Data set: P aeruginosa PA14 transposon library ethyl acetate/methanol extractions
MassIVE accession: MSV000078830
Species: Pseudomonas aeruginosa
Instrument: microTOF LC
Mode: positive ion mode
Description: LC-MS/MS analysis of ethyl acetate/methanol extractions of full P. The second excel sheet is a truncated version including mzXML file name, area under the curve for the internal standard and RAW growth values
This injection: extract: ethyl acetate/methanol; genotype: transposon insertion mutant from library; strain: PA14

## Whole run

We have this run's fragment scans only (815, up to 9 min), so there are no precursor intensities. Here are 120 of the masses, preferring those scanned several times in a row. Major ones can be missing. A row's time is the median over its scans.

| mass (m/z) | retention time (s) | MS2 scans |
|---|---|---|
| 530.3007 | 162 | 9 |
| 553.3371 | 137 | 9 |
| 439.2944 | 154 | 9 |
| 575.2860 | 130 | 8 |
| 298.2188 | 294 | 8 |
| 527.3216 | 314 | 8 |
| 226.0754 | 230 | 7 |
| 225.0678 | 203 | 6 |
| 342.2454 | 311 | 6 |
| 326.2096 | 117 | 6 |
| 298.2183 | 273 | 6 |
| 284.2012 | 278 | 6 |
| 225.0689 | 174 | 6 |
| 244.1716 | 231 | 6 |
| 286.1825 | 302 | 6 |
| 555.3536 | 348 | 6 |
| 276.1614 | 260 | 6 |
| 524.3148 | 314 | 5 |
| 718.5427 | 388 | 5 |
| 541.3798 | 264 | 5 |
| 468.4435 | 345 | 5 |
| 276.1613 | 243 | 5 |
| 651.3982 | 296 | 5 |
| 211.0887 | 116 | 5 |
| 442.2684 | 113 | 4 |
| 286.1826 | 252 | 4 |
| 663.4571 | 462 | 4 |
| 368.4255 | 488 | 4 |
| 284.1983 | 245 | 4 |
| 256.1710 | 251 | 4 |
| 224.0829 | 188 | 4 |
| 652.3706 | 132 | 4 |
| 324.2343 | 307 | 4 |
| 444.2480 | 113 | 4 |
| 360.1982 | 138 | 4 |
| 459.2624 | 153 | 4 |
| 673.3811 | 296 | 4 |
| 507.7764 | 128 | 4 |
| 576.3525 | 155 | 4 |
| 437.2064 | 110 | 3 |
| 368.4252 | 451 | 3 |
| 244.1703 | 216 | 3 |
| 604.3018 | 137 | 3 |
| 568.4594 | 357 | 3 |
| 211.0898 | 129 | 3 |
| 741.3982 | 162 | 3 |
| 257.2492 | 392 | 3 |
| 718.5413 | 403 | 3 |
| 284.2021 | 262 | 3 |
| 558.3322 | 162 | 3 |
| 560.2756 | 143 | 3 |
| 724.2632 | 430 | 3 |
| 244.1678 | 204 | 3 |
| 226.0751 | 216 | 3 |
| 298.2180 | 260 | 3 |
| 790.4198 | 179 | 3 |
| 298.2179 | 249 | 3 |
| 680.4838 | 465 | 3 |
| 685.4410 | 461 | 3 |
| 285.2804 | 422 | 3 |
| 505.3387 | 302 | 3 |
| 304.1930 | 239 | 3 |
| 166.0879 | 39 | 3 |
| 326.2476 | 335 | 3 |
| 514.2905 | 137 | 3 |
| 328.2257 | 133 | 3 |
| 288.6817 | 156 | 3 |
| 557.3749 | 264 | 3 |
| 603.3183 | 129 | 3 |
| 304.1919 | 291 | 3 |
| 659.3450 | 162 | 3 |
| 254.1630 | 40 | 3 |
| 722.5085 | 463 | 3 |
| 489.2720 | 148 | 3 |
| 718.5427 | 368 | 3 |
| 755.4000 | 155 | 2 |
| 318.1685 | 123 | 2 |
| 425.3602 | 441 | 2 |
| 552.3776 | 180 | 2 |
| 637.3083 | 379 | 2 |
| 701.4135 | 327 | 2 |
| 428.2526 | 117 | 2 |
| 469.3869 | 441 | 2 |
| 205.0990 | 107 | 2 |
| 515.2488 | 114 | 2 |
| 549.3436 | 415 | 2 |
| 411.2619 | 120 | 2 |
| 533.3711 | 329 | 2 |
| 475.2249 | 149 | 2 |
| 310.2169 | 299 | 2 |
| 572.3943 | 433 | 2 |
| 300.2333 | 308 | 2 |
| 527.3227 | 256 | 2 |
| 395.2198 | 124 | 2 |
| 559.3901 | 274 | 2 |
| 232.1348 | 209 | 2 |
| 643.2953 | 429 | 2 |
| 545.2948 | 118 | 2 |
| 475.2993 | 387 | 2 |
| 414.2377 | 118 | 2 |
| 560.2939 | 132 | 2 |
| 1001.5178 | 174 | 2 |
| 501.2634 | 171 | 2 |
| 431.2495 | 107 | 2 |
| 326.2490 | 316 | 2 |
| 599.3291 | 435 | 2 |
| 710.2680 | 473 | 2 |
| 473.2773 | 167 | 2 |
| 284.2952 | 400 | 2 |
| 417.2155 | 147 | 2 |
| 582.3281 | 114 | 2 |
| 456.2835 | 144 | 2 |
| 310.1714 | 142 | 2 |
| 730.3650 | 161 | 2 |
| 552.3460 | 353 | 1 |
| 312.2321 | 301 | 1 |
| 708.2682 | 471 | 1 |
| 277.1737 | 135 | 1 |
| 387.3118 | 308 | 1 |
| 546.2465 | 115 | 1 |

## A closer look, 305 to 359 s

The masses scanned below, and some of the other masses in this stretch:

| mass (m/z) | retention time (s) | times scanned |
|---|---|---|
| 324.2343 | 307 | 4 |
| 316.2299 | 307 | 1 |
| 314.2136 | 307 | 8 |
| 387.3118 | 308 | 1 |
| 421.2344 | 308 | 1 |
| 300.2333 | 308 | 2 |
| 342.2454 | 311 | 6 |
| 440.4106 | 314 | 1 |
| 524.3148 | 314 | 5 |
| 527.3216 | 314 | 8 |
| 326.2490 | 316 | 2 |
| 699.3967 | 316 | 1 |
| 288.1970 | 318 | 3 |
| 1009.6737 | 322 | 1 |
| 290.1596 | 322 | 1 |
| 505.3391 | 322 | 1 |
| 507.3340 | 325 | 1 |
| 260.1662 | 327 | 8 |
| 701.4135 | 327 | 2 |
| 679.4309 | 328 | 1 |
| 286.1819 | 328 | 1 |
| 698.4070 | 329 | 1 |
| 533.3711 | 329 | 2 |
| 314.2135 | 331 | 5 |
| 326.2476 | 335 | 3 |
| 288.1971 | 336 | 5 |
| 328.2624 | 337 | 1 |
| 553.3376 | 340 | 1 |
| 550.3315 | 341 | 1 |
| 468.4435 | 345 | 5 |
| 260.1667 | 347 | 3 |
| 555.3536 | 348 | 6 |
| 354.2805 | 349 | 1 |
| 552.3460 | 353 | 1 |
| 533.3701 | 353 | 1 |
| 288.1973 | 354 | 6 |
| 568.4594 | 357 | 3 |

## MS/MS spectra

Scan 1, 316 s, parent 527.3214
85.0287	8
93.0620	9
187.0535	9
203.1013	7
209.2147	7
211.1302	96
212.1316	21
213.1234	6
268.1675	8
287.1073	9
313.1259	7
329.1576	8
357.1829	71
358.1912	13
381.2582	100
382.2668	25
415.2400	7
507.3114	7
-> [M+Na]+ of C26H48O9; probably Rha-C10-C10, CCCCCCCC(CC(=O)O)OC(=O)CC(CCCCCCC)OC1OC(C)C(O)C(O)C1O or a near isomer. (p = 0.78). Class: Fatty Acyls.
Peaks: m/z 85.0287 C4H5O2+; m/z 211.1302 C10H20NaO3+; m/z 313.1259 C13H22NaO7+; m/z 381.2582 C20H38NaO5+ (loss of C6H10O4)

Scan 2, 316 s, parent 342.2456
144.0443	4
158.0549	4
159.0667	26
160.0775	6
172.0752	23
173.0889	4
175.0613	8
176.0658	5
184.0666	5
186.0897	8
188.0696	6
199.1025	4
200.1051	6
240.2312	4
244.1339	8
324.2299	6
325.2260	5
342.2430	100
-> Ion formula probably C22H32NO2+. (p = 0.81).
Peaks: m/z 144.0443 C9H6NO+ (loss of C13H26O); m/z 160.0775 C10H10NO+ (loss of C12H22O); m/z 172.0752 C11H10NO+ (loss of C11H22O); m/z 186.0897 C12H12NO+ (loss of C10H20O); m/z 188.0696 C11H10NO2+ (loss of C11H22); m/z 200.1051 C13H14NO+ (loss of C9H18O); m/z 244.1339 C15H18NO2+ (loss of C7H14); m/z 324.2299 C22H30NO+ (loss of H2O); m/z 342.2430 C22H32NO2+ precursor

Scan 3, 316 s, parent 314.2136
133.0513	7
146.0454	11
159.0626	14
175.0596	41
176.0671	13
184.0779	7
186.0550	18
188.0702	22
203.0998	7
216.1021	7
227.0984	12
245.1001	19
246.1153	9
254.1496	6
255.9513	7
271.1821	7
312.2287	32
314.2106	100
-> Ion formula probably C20H28NO2+.

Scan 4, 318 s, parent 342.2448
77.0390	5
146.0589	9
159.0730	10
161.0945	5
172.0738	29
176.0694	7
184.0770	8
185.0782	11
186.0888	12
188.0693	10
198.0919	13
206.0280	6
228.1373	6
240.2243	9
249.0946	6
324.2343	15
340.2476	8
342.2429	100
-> Ion formula probably C22H32NO2+. (p = 0.59).
Candidates for C22H31NO2 [M+H]+, with the chance of each: 12-(8-methoxyquinolin-2-yl)dodec-1-en-1-ol, COc1cccc2ccc(CCCCCCCCCCC=CO)nc12: 14%; C=CC(CC)C(CC)CC(C)C(O)c1cncc2ccc(OC)cc12: 5%; 9-[8-(cyclopropylmethoxy)quinolin-2-yl]nonan-1-ol, OCCCCCCCCCc1ccc2cccc(OCC3CC3)c2n1: 3%; none of these: 78%
Peaks: m/z 77.0390 C6H5+; m/z 146.0589 C9H8NO+ (loss of C13H24O); m/z 161.0945 C11H13O+ (loss of C11H19NO); m/z 172.0738 C11H10NO+ (loss of C11H22O); m/z 176.0694 C10H10NO2+ (loss of C12H22); m/z 184.0770 C12H10NO+ (loss of C10H22O); m/z 188.0693 C11H10NO2+ (loss of C11H22); m/z 198.0919 C13H12NO+ (loss of C9H20O); m/z 228.1373 C15H18NO+ (loss of C7H14O); m/z 324.2343 C22H30NO+ (loss of H2O); m/z 342.2429 C22H32NO2+ precursor

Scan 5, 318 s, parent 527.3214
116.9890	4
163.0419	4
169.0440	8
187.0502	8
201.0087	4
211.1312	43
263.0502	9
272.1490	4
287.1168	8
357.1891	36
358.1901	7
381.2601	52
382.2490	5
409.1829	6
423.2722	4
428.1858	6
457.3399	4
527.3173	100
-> Tentatively Rha-C10-C10, CCCCCCCC(CC(=O)O)OC(=O)CC(CCCCCCC)OC1OC(C)C(O)C(O)C1O or a related isomer (C26H48O9, [M+Na]+). (p = 0.65).
Peaks: m/z 381.2601 C20H38NaO5+ (loss of C6H10O4); m/z 527.3173 C26H48NaO9+ precursor

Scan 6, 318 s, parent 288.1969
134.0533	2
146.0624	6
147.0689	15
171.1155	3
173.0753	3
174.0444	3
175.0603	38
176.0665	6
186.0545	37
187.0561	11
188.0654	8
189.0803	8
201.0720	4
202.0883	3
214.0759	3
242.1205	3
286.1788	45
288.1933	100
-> Ion formula C18H26NO2+; adduct and structure open.

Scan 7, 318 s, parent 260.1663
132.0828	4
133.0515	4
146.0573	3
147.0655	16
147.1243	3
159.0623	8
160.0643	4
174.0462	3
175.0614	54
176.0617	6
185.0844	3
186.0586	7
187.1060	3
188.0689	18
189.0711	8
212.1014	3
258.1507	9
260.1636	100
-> [M+H]+ of C16H21NO2; best candidate, uncertain: 2-heptyl-3-hydroxy-4(1H)-Quinolone, CCCCCCCc1nc2ccccc2c(O)c1O. (p = 0.59). Class: Quinolines and derivatives.
Candidates for C16H21NO2 [M+H]+, with the chance of each: 2-heptyl-3-hydroxy-4(1H)-Quinolone, CCCCCCCc1nc2ccccc2c(O)c1O: 59%; 2-heptan-2-yl-3-hydroxy-1H-quinolin-4-one, CCCCCC(C)c1[nH]c2ccccc2c(=O)c1O: 5%; none of these: 36%
Peaks: m/z 188.0689 C11H10NO2+ (loss of C5H12); m/z 260.1636 C16H22NO2+ precursor

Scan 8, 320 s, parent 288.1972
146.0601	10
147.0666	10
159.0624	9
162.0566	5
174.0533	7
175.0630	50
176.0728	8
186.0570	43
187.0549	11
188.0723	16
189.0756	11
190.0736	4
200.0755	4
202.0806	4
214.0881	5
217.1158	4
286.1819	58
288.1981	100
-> Probably not a sample metabolite as such: calcium adduct ion, CaC17H30N+. (p = 0.56)

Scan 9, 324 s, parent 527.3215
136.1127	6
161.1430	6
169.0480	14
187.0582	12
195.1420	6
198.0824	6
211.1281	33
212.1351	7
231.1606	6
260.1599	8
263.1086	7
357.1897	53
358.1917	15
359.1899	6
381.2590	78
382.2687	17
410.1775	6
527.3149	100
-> [M+Na]+ of C26H48O9; probably Rha-C10-C10, CCCCCCCC(CC(=O)O)OC(=O)CC(CCCCCCC)OC1OC(C)C(O)C(O)C1O or a near isomer. (p = 0.77). Class: Fatty Acyls.
Peaks: m/z 211.1281 C10H20NaO3+; m/z 231.1606 C12H23O4+; m/z 381.2590 C20H38NaO5+ (loss of C6H10O4); m/z 527.3149 C26H48NaO9+ precursor

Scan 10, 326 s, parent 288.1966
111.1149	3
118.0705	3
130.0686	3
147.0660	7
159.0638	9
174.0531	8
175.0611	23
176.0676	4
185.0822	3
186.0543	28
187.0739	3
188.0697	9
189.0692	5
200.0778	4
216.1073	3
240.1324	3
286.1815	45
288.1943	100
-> Ion formula probably C18H26NO2+. This scan alone may not settle the call.

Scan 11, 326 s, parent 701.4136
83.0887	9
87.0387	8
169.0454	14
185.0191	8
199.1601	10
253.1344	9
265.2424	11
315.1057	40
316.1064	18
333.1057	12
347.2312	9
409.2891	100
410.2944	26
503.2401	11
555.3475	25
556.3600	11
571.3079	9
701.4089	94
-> Ion formula probably C34H62NaO13+. This scan alone may not settle the call. (p = 0.74).
Peaks: m/z 169.0454 C6H10NaO4+; m/z 409.2891 C22H42NaO5+; m/z 555.3475 C28H52NaO9+ (loss of C6H10O4); m/z 571.3079 C27H48NaO11+ (loss of C7H14O2); m/z 701.4089 C34H62NaO13+ precursor

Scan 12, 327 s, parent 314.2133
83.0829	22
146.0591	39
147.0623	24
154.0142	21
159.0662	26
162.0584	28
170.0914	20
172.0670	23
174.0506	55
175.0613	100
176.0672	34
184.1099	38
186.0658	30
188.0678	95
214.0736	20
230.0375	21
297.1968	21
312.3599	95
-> Ion formula probably C20H28NO2+.

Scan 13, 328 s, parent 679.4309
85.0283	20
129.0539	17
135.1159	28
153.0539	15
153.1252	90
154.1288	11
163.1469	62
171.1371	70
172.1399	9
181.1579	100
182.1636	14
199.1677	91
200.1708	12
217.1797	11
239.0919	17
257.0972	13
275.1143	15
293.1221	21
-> Tentatively CCCCCCCCCC(CC(=O)OC(CCCCCCC)CC(=O)O)OC1OC(C)C(O)C(O)C1OC1OC(C)C(O)C(O)C1O or a related isomer (C34H62O13, [M+H]+). (p = 0.52). Class: Fatty Acyls.
Candidates for C34H62O13 [M+H]+, with the chance of each: CCCCCCCCCC(CC(=O)OC(CCCCCCC)CC(=O)O)OC1OC(C)C(O)C(O)C1OC1OC(C)C(O)C(O)C1O: 18%; CCCCCCCCCC(CC(=O)O)OC(=O)CC(CCCCCCC)OC1OC(C)C(O)C(O)C1OC1OC(C)C(O)C(O)C1O: 14%; none of these: 68%
Peaks: m/z 85.0283 C4H5O2+; m/z 129.0539 C6H9O3+; m/z 135.1159 C10H15+; m/z 153.0539 C8H9O3+; m/z 163.1469 C12H19+; m/z 171.1371 C10H19O2+; m/z 181.1579 C12H21O+; m/z 199.1677 C12H23O2+; m/z 217.1797 C12H25O3+; m/z 239.0919 C12H15O5+; m/z 257.0972 C19H13O+; m/z 275.1143 C12H19O7+; m/z 293.1221 C12H21O8+

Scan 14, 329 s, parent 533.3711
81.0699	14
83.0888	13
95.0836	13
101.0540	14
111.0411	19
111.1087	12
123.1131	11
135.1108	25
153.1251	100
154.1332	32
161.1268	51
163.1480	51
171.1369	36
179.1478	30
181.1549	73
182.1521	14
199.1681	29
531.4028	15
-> C28H53O9+; most likely C28H52O9 as [M+H]+. No structure assigned. Some main peaks are unassigned, so the spectrum may be mixed.

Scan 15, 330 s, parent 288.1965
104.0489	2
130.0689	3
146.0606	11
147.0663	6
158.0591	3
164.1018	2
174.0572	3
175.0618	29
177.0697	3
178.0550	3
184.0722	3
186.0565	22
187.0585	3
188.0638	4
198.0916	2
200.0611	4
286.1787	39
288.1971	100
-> Ion formula C18H26NO2+; adduct and structure open.

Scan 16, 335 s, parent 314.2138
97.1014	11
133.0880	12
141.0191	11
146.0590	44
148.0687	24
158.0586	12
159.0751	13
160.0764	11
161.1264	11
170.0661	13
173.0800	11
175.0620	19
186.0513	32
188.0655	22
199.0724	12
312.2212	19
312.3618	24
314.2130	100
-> Ion formula probably C20H28NO2+. This scan alone may not settle the call.

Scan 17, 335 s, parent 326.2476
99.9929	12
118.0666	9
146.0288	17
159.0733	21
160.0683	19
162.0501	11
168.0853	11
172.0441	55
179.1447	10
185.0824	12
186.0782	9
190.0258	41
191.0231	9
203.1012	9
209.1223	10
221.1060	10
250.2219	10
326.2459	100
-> Ion formula probably C22H32NO+. This scan alone may not settle the call. Some main peaks are unassigned, so the spectrum may be mixed.

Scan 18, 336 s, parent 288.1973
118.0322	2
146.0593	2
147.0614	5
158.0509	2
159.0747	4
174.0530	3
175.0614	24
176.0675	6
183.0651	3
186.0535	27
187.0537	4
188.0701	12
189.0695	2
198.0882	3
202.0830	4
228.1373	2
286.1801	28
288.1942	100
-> Probably not a sample metabolite as such: calcium adduct ion, CaC17H30N+. (p = 0.56)

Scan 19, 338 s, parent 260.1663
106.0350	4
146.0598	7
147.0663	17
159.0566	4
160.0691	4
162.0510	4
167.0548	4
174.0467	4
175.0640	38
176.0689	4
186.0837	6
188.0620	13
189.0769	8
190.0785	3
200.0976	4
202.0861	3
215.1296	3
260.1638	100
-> [M+H]+ of C16H21NO2; best candidate, uncertain: 2-heptyl-3-hydroxy-4(1H)-Quinolone, CCCCCCCc1nc2ccccc2c(O)c1O. (p = 0.58). Class: Quinolines and derivatives.
Candidates for C16H21NO2 [M+H]+, with the chance of each: 2-heptyl-3-hydroxy-4(1H)-Quinolone, CCCCCCCc1nc2ccccc2c(O)c1O: 58%; none of these: 42%
Peaks: m/z 146.0598 C9H8NO+ (loss of C7H14O); m/z 202.0861 C12H12NO2+ (loss of C4H10); m/z 260.1638 C16H22NO2+ precursor

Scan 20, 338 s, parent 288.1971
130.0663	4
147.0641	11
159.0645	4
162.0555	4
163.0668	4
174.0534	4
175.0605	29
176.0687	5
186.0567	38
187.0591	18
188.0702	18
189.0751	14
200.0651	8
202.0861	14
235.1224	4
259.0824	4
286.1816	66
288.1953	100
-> Ion formula C18H26NO2+; adduct and structure open.

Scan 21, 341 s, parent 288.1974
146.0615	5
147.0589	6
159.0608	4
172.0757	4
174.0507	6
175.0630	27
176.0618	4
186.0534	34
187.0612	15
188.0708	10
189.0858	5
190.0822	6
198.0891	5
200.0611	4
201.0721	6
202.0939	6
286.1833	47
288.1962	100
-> Ion formula C18H26NO2+; adduct and structure open.

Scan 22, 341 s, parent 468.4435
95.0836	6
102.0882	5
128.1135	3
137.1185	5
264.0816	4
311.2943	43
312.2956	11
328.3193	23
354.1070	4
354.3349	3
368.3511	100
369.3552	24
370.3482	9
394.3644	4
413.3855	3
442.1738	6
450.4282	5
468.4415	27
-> Tentatively CCCCCCCCCCCCCCCCCC(=O)OCCN1C(C)(C)CC(O)CC1(C)C or a related isomer (C29H57NO3, [M+H]+). (p = 0.60). Class: Fatty Acyls.
Peaks: m/z 95.0836 C7H11+; m/z 311.2943 C20H39O2+ (loss of C9H19NO); m/z 328.3193 C20H42NO2+ (loss of C9H16O); m/z 368.3511 C23H46NO2+ (loss of C6H12O); m/z 370.3482 C26H44N+; m/z 394.3644 C25H48NO2+ (loss of C4H10O); m/z 450.4282 C29H56NO2+ (loss of H2O); m/z 468.4415 C29H58NO3+ precursor

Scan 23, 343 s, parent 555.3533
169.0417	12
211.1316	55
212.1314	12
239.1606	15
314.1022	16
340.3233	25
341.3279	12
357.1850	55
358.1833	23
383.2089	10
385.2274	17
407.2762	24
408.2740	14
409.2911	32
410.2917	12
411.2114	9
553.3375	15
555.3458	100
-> Ion formula probably C28H52NaO9+. This scan alone may not settle the call.

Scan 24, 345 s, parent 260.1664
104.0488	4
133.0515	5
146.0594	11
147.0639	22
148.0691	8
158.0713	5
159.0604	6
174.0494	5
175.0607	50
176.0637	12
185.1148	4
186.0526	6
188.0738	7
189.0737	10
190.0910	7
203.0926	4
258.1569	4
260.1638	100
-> [M+H]+ of C16H21NO2; best candidate, uncertain: 2-heptyl-3-hydroxy-4(1H)-Quinolone, CCCCCCCc1nc2ccccc2c(O)c1O.

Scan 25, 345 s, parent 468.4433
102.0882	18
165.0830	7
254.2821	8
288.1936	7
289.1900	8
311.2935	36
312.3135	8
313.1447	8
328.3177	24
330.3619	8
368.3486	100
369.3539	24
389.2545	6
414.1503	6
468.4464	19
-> Tentatively CCCCCCCCCCCCCCCCCC(=O)OCCN1C(C)(C)CC(O)CC1(C)C or a related isomer (C29H57NO3, [M+H]+). (p = 0.66).
Peaks: m/z 254.2821 C17H36N+; m/z 311.2935 C20H39O2+ (loss of C9H19NO); m/z 328.3177 C20H42NO2+ (loss of C9H16O); m/z 368.3486 C23H46NO2+ (loss of C6H12O); m/z 468.4464 C29H58NO3+ precursor

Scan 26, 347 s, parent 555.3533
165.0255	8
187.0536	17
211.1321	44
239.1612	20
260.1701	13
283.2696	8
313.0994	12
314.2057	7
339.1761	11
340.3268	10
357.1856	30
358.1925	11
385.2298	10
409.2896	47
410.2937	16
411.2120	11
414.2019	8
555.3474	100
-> Tentatively CCCCCCCCCC(CC(=O)O)OC(=O)CC(CCCCCCC)OC1OC(C)C(O)C(O)C1O or a related isomer (C28H52O9, [M+Na]+). (p = 0.52). Class: Fatty Acyls. This scan alone may not settle the call.
Candidates for C28H52O9 [M+Na]+, with the chance of each: CCCCCCCCCC(CC(=O)O)OC(=O)CC(CCCCCCC)OC1OC(C)C(O)C(O)C1O: 40%; CCCCCCCCCC(CC(=O)OC(CCCCCCC)CC(=O)O)OC1OC(C)C(O)C(O)C1O: 10%; none of these: 50%
Peaks: m/z 239.1612 C12H24NaO3+; m/z 339.1761 C16H28NaO6+; m/z 357.1856 C16H30NaO7+ (loss of C12H22O2); m/z 409.2896 C22H42NaO5+ (loss of C6H10O4); m/z 555.3474 C28H52NaO9+ precursor

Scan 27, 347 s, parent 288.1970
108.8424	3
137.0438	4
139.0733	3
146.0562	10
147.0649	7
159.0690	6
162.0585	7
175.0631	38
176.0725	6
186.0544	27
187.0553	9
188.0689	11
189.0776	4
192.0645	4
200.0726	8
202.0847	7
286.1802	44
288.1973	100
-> Ion formula C18H26NO2+; adduct and structure open.

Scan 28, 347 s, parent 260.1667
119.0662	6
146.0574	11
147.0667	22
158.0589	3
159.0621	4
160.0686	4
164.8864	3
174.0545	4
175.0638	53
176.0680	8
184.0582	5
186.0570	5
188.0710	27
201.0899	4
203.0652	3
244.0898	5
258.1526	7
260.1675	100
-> C16H22NO2+; most likely C16H21NO2 as [M+H]+. No structure assigned. (p = 0.75).
Candidates for C16H21NO2 [M+H]+, with the chance of each: 2-heptyl-3-hydroxy-4(1H)-Quinolone, CCCCCCCc1nc2ccccc2c(O)c1O: 24%; none of these: 76%
Peaks: m/z 158.0589 C10H8NO+ (loss of C6H14O); m/z 174.0545 C10H8NO2+ (loss of C6H14); m/z 188.0710 C11H10NO2+ (loss of C5H12); m/z 201.0899 C13H13O2+ (loss of C3H9N); m/z 260.1675 C16H22NO2+ precursor

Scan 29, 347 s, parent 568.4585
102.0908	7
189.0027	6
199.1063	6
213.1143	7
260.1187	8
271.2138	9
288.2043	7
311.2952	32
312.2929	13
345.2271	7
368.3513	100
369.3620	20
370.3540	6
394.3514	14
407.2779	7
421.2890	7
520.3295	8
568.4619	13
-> C33H62NO6+; most likely C33H61NO6 as [M+H]+. No structure assigned. (p = 0.78).
Candidates for C33H61NO6 [M+H]+, with the chance of each: CCCCCCCCCCCCCCCCCC(=O)OCCN1C(C)(C)CC(OC(=O)CCC(=O)O)CC1(C)C (in silico): 21%; none of these: 79%
Peaks: m/z 102.0908 C5H12NO+; m/z 311.2952 C20H39O2+; m/z 312.2929 C19H38NO2+; m/z 345.2271 C18H33O6+; m/z 368.3513 C23H46NO2+; m/z 568.4619 C33H62NO6+ precursor

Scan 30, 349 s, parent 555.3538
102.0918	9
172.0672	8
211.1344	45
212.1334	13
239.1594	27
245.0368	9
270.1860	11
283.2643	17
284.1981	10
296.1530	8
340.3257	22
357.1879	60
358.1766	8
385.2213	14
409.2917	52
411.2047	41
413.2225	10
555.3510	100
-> C28H52NaO9+; most likely C28H52O9 as [M+Na]+. No structure assigned. This scan alone may not settle the call. (p = 0.74).
Candidates for C28H52O9 [M+Na]+, with the chance of each: CCCCCCCCCC(CC(=O)O)OC(=O)CC(CCCCCCC)OC1OC(C)C(O)C(O)C1O: 30%; CCCCCCCCCC(CC(=O)OC(CCCCCCC)CC(=O)O)OC1OC(C)C(O)C(O)C1O: 10%; none of these: 60%
Peaks: m/z 211.1344 C12H19O3+; m/z 239.1594 C12H24NaO3+; m/z 283.2643 C18H35O2+; m/z 409.2917 C22H42NaO5+ (loss of C6H10O4); m/z 555.3510 C28H52NaO9+ precursor

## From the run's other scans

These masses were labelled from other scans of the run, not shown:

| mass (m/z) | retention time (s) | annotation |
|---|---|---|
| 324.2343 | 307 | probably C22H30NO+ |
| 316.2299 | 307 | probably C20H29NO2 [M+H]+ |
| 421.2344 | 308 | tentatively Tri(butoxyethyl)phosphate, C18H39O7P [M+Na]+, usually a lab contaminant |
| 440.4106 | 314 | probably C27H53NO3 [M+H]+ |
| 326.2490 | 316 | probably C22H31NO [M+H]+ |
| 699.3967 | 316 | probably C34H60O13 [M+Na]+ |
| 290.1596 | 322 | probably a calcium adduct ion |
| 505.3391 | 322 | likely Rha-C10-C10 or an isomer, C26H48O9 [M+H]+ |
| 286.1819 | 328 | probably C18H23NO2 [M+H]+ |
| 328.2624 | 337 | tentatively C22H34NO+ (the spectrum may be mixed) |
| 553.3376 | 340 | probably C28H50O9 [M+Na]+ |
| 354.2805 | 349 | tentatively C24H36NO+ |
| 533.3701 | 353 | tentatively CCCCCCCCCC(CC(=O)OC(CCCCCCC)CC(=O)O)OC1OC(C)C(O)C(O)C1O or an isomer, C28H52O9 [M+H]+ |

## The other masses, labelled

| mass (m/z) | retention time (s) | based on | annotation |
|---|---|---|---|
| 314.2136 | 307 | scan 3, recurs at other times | tentatively C20H28NO2+ (perhaps background, or a peak's tail) |
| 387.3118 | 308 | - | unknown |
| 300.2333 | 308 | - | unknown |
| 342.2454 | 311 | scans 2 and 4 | tentatively C22H32NO2+ |
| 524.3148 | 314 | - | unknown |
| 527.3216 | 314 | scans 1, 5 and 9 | likely Rha-C10-C10 or an isomer, C26H48O9 [M+Na]+ |
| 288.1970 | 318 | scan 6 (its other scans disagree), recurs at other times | probably C18H26NO2+ (perhaps background, or a peak's tail) |
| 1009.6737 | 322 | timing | probably [2M+H]+ of the molecule that gives 505.3391 (likely Rha-C10-C10 or an isomer) |
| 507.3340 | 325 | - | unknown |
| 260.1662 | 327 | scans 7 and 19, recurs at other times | tentatively 2-heptyl-3-hydroxy-4(1H)-Quinolone, C16H21NO2 [M+H]+ (perhaps background, or a peak's tail) |
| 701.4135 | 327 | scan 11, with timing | probably [M+Na]+ of the molecule that gives 679.4309 (C34H62O13) |
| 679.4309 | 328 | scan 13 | tentatively CCCCCCCCCC(CC(=O)OC(CCCCCCC)CC(=O)O)OC1OC(C)C(O)C(O)C1OC1OC(C)C(O)C(O)C1O or an isomer, C34H62O13 [M+H]+ |
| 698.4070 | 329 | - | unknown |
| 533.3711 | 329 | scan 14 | probably C28H52O9 [M+H]+ (the spectrum may be mixed) |
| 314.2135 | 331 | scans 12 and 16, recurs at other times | tentatively C20H28NO2+ (perhaps background, or a peak's tail) |
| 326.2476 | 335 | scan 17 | tentatively C22H32NO+ (the spectrum may be mixed) |
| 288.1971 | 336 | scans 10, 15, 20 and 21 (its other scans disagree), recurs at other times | tentatively C18H26NO2+ (perhaps background, or a peak's tail) |
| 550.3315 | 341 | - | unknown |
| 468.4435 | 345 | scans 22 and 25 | tentatively CCCCCCCCCCCCCCCCCC(=O)OCCN1C(C)(C)CC(O)CC1(C)C or an isomer, C29H57NO3 [M+H]+, usually a lab contaminant |
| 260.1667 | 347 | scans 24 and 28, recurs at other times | tentatively 2-heptyl-3-hydroxy-4(1H)-Quinolone, C16H21NO2 [M+H]+ (perhaps background, or a peak's tail) |
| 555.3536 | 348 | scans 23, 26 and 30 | tentatively CCCCCCCCCC(CC(=O)O)OC(=O)CC(CCCCCCC)OC1OC(C)C(O)C(O)C1O or an isomer, C28H52O9 [M+Na]+ |
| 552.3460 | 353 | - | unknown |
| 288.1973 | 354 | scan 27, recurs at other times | probably C18H26NO2+ (perhaps background, or a peak's tail) |
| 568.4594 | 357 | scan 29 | probably C33H61NO6 [M+H]+ |

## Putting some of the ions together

- At 322 s, 2 masses probably come from one molecule, likely Rha-C10-C10 or an isomer (C26H48O9): 505.3391 [M+H]+ and 1009.6737 [2M+H]+.
- At 328 s, 2 masses probably come from one molecule, tentatively CCCCCCCCCC(CC(=O)OC(CCCCCCC)CC(=O)O)OC1OC(C)C(O)C(O)C1OC1OC(C)C(O)C(O)C1O or an isomer (C34H62O13): 679.4309 [M+H]+ and 701.4135 [M+Na]+.